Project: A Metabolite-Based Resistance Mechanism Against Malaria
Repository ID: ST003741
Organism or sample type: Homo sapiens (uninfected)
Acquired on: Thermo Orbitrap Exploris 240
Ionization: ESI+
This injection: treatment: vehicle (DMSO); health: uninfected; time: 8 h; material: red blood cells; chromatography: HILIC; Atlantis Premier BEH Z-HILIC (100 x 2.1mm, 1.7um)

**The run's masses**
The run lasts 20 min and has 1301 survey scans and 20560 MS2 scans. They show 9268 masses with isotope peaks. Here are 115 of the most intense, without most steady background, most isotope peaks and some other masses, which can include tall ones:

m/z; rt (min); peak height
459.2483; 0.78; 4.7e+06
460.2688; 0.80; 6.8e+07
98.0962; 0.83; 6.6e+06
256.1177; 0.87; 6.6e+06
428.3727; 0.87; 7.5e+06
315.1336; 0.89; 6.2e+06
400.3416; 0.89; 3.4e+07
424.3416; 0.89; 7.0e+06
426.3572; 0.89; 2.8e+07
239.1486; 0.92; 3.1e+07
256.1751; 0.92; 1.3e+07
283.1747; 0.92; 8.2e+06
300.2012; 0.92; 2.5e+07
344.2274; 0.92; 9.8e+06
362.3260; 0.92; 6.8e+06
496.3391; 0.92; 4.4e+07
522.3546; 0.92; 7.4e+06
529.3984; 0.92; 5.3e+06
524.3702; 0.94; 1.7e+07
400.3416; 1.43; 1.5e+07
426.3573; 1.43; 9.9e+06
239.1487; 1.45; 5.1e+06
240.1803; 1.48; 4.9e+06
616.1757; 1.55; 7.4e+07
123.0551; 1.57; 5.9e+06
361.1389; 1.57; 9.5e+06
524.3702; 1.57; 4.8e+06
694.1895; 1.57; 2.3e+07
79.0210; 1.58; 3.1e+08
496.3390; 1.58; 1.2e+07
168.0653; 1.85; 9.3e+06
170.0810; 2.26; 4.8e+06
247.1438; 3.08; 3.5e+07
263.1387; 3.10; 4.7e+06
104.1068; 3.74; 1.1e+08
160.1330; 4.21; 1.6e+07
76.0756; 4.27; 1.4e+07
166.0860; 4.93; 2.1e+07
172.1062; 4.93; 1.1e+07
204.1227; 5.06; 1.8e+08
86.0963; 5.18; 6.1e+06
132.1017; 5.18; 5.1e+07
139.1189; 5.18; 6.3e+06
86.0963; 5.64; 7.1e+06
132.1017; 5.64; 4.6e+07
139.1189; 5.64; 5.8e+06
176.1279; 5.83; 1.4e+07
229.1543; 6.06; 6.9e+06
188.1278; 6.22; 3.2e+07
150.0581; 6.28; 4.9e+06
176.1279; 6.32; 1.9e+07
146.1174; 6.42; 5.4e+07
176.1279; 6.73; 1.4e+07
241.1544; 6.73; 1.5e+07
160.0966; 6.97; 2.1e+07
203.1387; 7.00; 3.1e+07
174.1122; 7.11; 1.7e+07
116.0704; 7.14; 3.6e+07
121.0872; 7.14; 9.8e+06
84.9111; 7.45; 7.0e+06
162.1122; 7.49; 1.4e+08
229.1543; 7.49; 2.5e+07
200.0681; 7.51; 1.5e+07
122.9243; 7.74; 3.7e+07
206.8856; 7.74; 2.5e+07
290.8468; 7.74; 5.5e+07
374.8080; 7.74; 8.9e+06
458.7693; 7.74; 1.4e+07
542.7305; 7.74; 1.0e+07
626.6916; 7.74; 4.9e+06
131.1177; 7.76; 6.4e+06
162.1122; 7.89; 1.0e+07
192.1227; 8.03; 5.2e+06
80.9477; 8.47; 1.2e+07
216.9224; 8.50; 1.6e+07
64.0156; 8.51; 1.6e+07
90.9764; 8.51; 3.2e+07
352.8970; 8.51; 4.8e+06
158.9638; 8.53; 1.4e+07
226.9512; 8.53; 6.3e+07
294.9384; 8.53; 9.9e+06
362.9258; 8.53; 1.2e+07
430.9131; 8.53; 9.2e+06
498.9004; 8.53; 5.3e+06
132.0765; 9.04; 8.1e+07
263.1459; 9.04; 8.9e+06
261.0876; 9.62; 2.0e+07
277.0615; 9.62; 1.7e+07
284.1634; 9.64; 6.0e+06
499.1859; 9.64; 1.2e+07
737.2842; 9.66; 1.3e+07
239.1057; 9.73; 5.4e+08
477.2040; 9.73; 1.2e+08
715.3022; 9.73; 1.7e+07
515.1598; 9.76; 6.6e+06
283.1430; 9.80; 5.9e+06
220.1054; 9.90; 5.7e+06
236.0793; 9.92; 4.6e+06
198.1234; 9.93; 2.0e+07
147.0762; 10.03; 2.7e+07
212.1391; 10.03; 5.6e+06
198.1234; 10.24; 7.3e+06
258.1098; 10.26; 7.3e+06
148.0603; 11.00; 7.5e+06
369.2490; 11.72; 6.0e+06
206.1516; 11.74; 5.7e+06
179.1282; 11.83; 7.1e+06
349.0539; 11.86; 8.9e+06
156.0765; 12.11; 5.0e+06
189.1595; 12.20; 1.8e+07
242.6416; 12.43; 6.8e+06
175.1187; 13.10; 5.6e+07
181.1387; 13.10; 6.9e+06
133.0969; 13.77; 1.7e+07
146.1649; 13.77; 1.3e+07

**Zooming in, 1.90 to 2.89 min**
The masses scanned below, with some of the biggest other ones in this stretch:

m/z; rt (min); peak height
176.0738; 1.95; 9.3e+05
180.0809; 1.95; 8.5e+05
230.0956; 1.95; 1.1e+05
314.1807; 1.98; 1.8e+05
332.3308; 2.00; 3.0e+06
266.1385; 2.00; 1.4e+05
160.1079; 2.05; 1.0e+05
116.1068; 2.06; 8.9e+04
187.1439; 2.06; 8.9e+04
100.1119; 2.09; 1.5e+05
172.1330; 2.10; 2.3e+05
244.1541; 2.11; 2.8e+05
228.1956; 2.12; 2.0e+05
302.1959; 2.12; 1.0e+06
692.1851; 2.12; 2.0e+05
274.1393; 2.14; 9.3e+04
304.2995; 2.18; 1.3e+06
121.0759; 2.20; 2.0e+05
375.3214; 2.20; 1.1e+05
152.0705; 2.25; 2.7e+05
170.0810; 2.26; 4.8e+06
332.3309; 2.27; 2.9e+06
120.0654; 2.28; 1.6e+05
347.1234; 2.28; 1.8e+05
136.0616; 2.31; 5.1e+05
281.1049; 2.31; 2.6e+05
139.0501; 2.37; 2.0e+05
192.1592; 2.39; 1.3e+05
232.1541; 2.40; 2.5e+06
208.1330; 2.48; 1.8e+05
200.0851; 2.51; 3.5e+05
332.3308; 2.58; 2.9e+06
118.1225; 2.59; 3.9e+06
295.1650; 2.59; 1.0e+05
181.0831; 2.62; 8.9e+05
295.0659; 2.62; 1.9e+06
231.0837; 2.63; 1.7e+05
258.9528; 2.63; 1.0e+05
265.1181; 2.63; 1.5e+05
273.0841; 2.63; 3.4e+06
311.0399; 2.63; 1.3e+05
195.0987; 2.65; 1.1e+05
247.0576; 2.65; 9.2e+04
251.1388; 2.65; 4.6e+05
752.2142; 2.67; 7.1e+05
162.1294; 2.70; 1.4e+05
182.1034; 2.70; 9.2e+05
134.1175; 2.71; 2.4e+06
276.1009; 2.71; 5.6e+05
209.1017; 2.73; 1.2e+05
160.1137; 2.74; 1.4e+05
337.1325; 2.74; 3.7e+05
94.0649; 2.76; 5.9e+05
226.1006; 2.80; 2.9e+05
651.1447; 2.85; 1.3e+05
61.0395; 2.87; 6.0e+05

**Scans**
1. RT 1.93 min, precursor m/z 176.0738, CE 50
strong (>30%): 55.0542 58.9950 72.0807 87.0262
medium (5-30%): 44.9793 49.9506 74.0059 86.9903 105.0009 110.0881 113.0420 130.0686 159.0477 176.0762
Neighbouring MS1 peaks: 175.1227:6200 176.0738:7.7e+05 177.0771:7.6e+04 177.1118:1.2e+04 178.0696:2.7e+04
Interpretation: Ion formula C7H14NO2S+; adduct and structure open. Class: Carboxylic acids and derivatives.
Assigned peaks: 44.9793 CHS+; 55.0542 C4H7+; 58.9950 C2H3S+; 72.0807 C4H10N+; 74.0059 C2H4NS+; 86.9903 C3H3OS+ loss of C4H11NO; 87.0262 C4H7S+ loss of C3H7NO2; 105.0009 C3H5O2S+ loss of C4H9N; 113.0420 C6H9S+ loss of CH5NO2; 130.0686 C6H12NS+ loss of CH2O2; 159.0477 C7H11O2S+ loss of NH3

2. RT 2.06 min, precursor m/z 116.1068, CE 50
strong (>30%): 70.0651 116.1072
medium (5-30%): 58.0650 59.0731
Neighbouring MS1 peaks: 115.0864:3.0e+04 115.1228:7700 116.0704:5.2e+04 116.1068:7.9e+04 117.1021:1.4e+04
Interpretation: Ion formula C6H14NO+; adduct and structure open.
Assigned peaks: 58.0650 C3H8N+ loss of C3H6O; 70.0651 C4H8N+ loss of C2H6O; 116.1072 precursor
Chance of each structure for C6H14NO [M]+: 0.34 Acetonyltrimethylammonium, CC(=O)C[N+](C)(C)C; 0.66 other

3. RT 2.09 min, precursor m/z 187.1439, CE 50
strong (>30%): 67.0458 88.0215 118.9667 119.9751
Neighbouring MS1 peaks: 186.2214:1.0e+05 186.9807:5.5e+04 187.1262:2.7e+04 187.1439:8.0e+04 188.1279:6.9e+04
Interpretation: Tentative composition C9H19N2O2+. Much of the strong signal is not assigned to this ion. The spectrum may be mixed.

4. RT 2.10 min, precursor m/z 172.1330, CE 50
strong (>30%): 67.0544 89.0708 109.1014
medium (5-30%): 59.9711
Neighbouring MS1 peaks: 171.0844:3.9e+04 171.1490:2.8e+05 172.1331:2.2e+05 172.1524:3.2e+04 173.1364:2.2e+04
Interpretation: Ion formula C9H18NO2+; adduct and structure open.
Assigned peaks: 67.0544 C5H7+; 109.1014 C8H13+ loss of CH5NO2

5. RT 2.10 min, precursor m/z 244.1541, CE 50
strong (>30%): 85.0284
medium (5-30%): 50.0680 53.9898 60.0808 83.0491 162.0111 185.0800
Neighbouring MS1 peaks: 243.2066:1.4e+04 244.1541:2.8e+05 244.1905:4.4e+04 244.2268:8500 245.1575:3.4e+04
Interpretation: Fragments are those of a acylcarnitine. Mass fits CAR 5:1, C12H21NO4, as [M+H]+. The chain is known only by its carbons and double bonds.
Assigned peaks: 60.0808 C3H10N+; 83.0491 C5H7O+; 85.0284 C4H5O2+; 185.0800 C9H13O4+ loss of C3H9N

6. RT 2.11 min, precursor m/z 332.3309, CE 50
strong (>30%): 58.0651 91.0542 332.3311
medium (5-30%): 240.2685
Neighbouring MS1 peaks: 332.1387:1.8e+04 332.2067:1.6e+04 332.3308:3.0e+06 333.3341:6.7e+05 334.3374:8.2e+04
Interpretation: [M]+ of C23H42N: Benzyl-dimethyl-tetradecylammonium, CCCCCCCCCCCCCC[N+](C)(C)Cc1ccccc1, or an isomer much like it. Class: Benzene and substituted derivatives.
Assigned peaks: 58.0651 C3H8N+; 91.0542 C7H7+; 240.2685 C16H34N+ loss of C7H8; 332.3311 precursor

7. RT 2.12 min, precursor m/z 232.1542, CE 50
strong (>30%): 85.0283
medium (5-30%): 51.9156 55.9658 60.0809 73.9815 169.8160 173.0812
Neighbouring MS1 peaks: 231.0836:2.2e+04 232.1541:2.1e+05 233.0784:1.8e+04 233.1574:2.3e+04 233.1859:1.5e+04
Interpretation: [M+H]+ of CAR 4:0, C11H21NO4 (rule-based lipid annotation). Branching and the place of the chain on the backbone are not determined.
Assigned peaks: 60.0809 C3H10N+; 85.0283 C4H5O2+; 173.0812 C8H13O4+ loss of C3H9N

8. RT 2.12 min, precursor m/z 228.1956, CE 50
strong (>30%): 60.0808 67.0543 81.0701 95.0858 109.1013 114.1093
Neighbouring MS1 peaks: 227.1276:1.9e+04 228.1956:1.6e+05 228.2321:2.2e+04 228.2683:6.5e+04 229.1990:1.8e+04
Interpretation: Ion formula C13H26NO2+; adduct and structure open.
Assigned peaks: 67.0543 C5H7+; 81.0701 C6H9+; 95.0858 C7H11+; 109.1013 C8H13+

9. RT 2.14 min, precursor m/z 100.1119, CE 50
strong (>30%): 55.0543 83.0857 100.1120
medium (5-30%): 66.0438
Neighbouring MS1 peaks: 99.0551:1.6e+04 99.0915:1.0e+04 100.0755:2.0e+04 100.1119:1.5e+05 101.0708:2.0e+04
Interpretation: Ion formula C6H14N+; adduct and structure open.
Assigned peaks: 55.0543 C4H7+ loss of C2H7N; 83.0857 C6H11+ loss of NH3; 100.1120 precursor

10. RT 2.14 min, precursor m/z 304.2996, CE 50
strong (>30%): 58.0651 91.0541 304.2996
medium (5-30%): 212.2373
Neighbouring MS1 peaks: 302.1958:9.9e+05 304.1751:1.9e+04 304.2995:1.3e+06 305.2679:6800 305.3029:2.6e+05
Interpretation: Ion formula C21H38N+; adduct and structure open. Class: Benzene and substituted derivatives.
Assigned peaks: 58.0651 C3H8N+; 91.0541 C7H7+; 212.2373 C14H30N+ loss of C7H8; 304.2996 precursor

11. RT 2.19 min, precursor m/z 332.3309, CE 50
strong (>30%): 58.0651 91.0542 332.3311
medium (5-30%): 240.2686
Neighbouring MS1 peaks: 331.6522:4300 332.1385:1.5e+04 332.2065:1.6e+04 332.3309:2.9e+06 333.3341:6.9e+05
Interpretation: [M]+ of C23H42N: Benzyl-dimethyl-tetradecylammonium, CCCCCCCCCCCCCC[N+](C)(C)Cc1ccccc1, or an isomer much like it. Class: Benzene and substituted derivatives.
Assigned peaks: 58.0651 C3H8N+; 91.0542 C7H7+; 240.2686 C16H34N+ loss of C7H8; 332.3311 precursor

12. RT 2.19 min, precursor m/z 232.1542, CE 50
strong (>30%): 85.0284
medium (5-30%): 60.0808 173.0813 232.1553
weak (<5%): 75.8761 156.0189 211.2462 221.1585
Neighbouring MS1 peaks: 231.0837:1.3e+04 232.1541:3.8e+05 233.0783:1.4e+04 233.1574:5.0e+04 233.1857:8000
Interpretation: Level 3: CAR 4:0 | C11H21NO4 | [M+H]+.
Assigned peaks: 60.0808 C3H10N+; 85.0284 C4H5O2+; 173.0813 C8H13O4+ loss of C3H9N; 232.1553 precursor

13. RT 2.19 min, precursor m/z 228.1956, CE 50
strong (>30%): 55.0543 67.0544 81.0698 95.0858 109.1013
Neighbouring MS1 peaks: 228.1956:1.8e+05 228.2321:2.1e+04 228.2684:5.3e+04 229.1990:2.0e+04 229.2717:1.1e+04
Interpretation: Ion formula C13H26NO2+; adduct and structure open.
Assigned peaks: 55.0543 C4H7+; 67.0544 C5H7+; 81.0698 C6H9+; 95.0858 C7H11+; 109.1013 C8H13+

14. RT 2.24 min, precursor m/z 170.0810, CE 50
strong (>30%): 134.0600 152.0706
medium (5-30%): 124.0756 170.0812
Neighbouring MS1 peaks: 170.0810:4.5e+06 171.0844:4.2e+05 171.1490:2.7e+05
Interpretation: pyridoxine, Cc1ncc(CO)c(CO)c1O; C8H11NO3, [M+H]+. No standard was run. Class: Pyridines and derivatives.
Assigned peaks: 124.0756 C7H10NO+ loss of CH2O2; 134.0600 C8H8NO+ loss of 2 H2O; 152.0706 C8H10NO2+ loss of H2O; 170.0812 precursor
Chance of each structure for C8H11NO3 [M+H]+: 0.90 pyridoxine, Cc1ncc(CO)c(CO)c1O; 0.10 other

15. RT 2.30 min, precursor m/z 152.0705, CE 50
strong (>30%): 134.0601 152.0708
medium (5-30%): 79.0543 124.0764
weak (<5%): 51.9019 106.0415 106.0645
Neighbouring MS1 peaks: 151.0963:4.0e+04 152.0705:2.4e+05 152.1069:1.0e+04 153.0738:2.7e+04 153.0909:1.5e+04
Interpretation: Appears at about the same time as scan 14, and the two masses fit one molecule, C8H11NO3, as [M+H]+ there and [M+H-H2O]+ here. The ion is then C8H10NO2+.
Assigned peaks: 79.0543 C6H7+ loss of C2H3NO2; 124.0764 C7H10NO+ loss of CO; 134.0601 C8H8NO+ loss of H2O; 152.0708 precursor

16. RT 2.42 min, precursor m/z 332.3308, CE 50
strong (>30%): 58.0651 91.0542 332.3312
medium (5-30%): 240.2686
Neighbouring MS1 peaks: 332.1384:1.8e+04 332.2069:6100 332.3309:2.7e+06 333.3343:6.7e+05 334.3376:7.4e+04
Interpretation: Ion formula C23H42N+; adduct and structure open. Class: Benzene and substituted derivatives.
Assigned peaks: 58.0651 C3H8N+; 91.0542 C7H7+; 240.2686 C16H34N+ loss of C7H8; 332.3312 precursor

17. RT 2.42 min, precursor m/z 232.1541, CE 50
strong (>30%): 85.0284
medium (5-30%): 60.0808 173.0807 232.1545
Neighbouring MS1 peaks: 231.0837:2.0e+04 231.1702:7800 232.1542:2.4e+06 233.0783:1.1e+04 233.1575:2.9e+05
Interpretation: [M+H]+ of CAR 4:0, C11H21NO4 (rule-based lipid annotation).
Assigned peaks: 60.0808 C3H10N+; 85.0284 C4H5O2+; 173.0807 C8H13O4+ loss of C3H9N; 232.1545 precursor

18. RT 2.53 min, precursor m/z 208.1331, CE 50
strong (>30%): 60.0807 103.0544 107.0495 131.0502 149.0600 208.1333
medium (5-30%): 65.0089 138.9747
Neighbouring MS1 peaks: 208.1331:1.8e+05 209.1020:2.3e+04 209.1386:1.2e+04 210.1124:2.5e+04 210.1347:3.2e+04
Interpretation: Ion formula C12H18NO2+; adduct and structure open.
Assigned peaks: 60.0807 C3H10N+; 103.0544 C8H7+; 107.0495 C7H7O+; 149.0600 C9H9O2+ loss of C3H9N; 208.1333 precursor

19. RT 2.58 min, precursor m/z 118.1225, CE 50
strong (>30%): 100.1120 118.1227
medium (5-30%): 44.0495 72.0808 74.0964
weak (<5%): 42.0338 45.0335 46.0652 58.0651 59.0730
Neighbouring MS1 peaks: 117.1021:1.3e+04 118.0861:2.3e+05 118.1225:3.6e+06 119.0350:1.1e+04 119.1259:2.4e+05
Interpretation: Level 2: N,N-Diethylethanolamine | C6H15NO | [M+H]+ | OCCN(CC)CC. Compound class: Organic nitrogen compounds > Organonitrogen compounds.
Assigned peaks: 44.0495 C2H6N+ loss of C4H10O; 45.0335 C2H5O+ loss of C4H11N; 72.0808 C4H10N+ loss of C2H6O; 74.0964 C4H12N+ loss of C2H4O; 100.1120 C6H14N+ loss of H2O; 118.1227 precursor

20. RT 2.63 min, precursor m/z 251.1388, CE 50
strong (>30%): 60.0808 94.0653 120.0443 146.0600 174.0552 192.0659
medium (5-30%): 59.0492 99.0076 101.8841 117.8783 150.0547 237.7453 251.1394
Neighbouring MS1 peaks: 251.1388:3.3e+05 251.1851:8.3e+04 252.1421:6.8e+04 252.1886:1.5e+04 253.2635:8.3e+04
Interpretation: Ion formula C13H19N2O3+; adduct and structure open.
Assigned peaks: 59.0492 C3H7O+; 60.0808 C3H10N+; 94.0653 C6H8N+; 99.0076 C4H3O3+; 120.0443 C7H6NO+; 146.0600 C9H8NO+; 150.0547 C8H8NO2+; 174.0552 C10H8NO2+; 192.0659 C10H10NO3+ loss of C3H9N; 251.1394 precursor

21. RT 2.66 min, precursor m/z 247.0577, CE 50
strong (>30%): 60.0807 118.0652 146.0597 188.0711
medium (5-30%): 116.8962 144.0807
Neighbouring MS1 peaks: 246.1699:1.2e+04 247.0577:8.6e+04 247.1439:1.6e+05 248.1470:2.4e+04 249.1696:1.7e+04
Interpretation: Tentative composition C8H16KO6+. Another ion of the same compound would help confirm this. Much of the strong signal is not assigned to this ion. The spectrum may be mixed.

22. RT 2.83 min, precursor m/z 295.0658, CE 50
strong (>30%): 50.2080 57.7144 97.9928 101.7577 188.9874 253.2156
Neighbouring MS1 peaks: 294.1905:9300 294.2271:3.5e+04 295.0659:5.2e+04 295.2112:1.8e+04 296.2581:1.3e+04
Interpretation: Tentative composition C10H8N8NaO2+. This scan alone may not settle the call. Much of the strong signal is not assigned to this ion.

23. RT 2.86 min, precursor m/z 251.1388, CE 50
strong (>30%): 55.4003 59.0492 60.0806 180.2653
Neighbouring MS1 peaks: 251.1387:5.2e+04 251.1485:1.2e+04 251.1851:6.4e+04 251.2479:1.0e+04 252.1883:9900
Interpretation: Tentative composition C13H19N2O3+. The spectrum may be mixed.
Assigned peaks: 59.0492 C3H7O+; 60.0806 C3H10N+

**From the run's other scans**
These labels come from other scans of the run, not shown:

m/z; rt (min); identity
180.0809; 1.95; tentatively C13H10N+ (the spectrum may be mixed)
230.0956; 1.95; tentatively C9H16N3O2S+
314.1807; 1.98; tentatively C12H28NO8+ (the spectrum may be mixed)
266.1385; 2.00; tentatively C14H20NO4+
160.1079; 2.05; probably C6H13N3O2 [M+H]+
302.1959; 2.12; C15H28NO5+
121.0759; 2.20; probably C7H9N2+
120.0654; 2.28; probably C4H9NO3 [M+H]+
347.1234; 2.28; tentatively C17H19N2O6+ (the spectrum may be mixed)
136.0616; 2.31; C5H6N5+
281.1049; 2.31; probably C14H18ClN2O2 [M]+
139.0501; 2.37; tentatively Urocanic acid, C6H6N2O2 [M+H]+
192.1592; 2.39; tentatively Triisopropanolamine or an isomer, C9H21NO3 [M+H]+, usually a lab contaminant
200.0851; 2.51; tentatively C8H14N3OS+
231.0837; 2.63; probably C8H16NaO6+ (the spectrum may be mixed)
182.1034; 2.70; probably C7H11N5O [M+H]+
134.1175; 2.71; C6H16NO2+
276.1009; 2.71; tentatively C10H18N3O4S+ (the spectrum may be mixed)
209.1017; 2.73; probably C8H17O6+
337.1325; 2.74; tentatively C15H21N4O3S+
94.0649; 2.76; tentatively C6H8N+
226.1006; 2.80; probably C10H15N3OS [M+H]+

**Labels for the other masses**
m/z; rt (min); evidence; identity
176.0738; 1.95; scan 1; C7H14NO2S+
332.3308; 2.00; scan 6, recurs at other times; Benzyl-dimethyl-tetradecylammonium or an isomer, C23H42N [M]+, usually a lab contaminant (perhaps background, or a peak's tail)
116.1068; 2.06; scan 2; C6H14NO+
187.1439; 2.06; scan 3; tentatively C9H19N2O2+ (the spectrum may be mixed)
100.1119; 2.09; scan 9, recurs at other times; C6H14N+ (perhaps background, or a peak's tail)
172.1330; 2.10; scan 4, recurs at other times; C9H18NO2+ (perhaps background, or a peak's tail)
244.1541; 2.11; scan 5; CAR 5:1, C12H21NO4 [M+H]+
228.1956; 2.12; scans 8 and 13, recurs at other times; C13H26NO2+ (perhaps background, or a peak's tail)
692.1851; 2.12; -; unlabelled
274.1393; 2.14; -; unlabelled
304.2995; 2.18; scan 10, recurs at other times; C21H38N+ (perhaps background, or a peak's tail)
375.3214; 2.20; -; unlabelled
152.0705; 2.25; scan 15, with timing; probably [M+H-H2O]+ of the molecule that gives 170.0810 (pyridoxine)
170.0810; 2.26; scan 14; pyridoxine, C8H11NO3 [M+H]+
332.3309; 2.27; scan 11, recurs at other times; Benzyl-dimethyl-tetradecylammonium or an isomer, C23H42N [M]+, usually a lab contaminant (perhaps background, or a peak's tail)
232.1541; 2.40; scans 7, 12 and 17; CAR 4:0, C11H21NO4 [M+H]+
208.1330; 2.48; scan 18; C12H18NO2+
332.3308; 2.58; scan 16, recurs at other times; C23H42N+ (perhaps background, or a peak's tail)
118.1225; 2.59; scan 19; putatively N,N-Diethylethanolamine, C6H15NO [M+H]+, usually a lab contaminant
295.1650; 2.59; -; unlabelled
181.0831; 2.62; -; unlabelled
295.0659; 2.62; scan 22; tentatively C10H8N8NaO2+ (the spectrum may be mixed), which with 273.0841 and 311.0399 fits [M+Na]+ of C10H8N8O2
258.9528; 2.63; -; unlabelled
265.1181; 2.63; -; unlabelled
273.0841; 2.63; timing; probably [M+H]+ of the molecule that gives 295.0659 (tentatively C10H8N8O2)
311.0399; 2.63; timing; probably [M+K]+ of the molecule that gives 295.0659 (tentatively C10H8N8O2)
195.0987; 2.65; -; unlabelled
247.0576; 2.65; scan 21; tentatively C8H16KO6+ (the spectrum may be mixed)
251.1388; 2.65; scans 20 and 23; C13H19N2O3+
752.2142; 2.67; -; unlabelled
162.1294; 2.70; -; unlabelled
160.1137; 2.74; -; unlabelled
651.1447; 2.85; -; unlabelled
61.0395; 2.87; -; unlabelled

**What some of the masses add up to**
- At 2.26 min, 2 masses probably come from one molecule, pyridoxine (C8H11NO3): 170.0810 [M+H]+ and 152.0705 [M+H-H2O]+.
- At 2.62 min, 3 masses probably come from one molecule, C10H8N8O2: 295.0659 [M+Na]+, 273.0841 [M+H]+ and 311.0399 [M+K]+.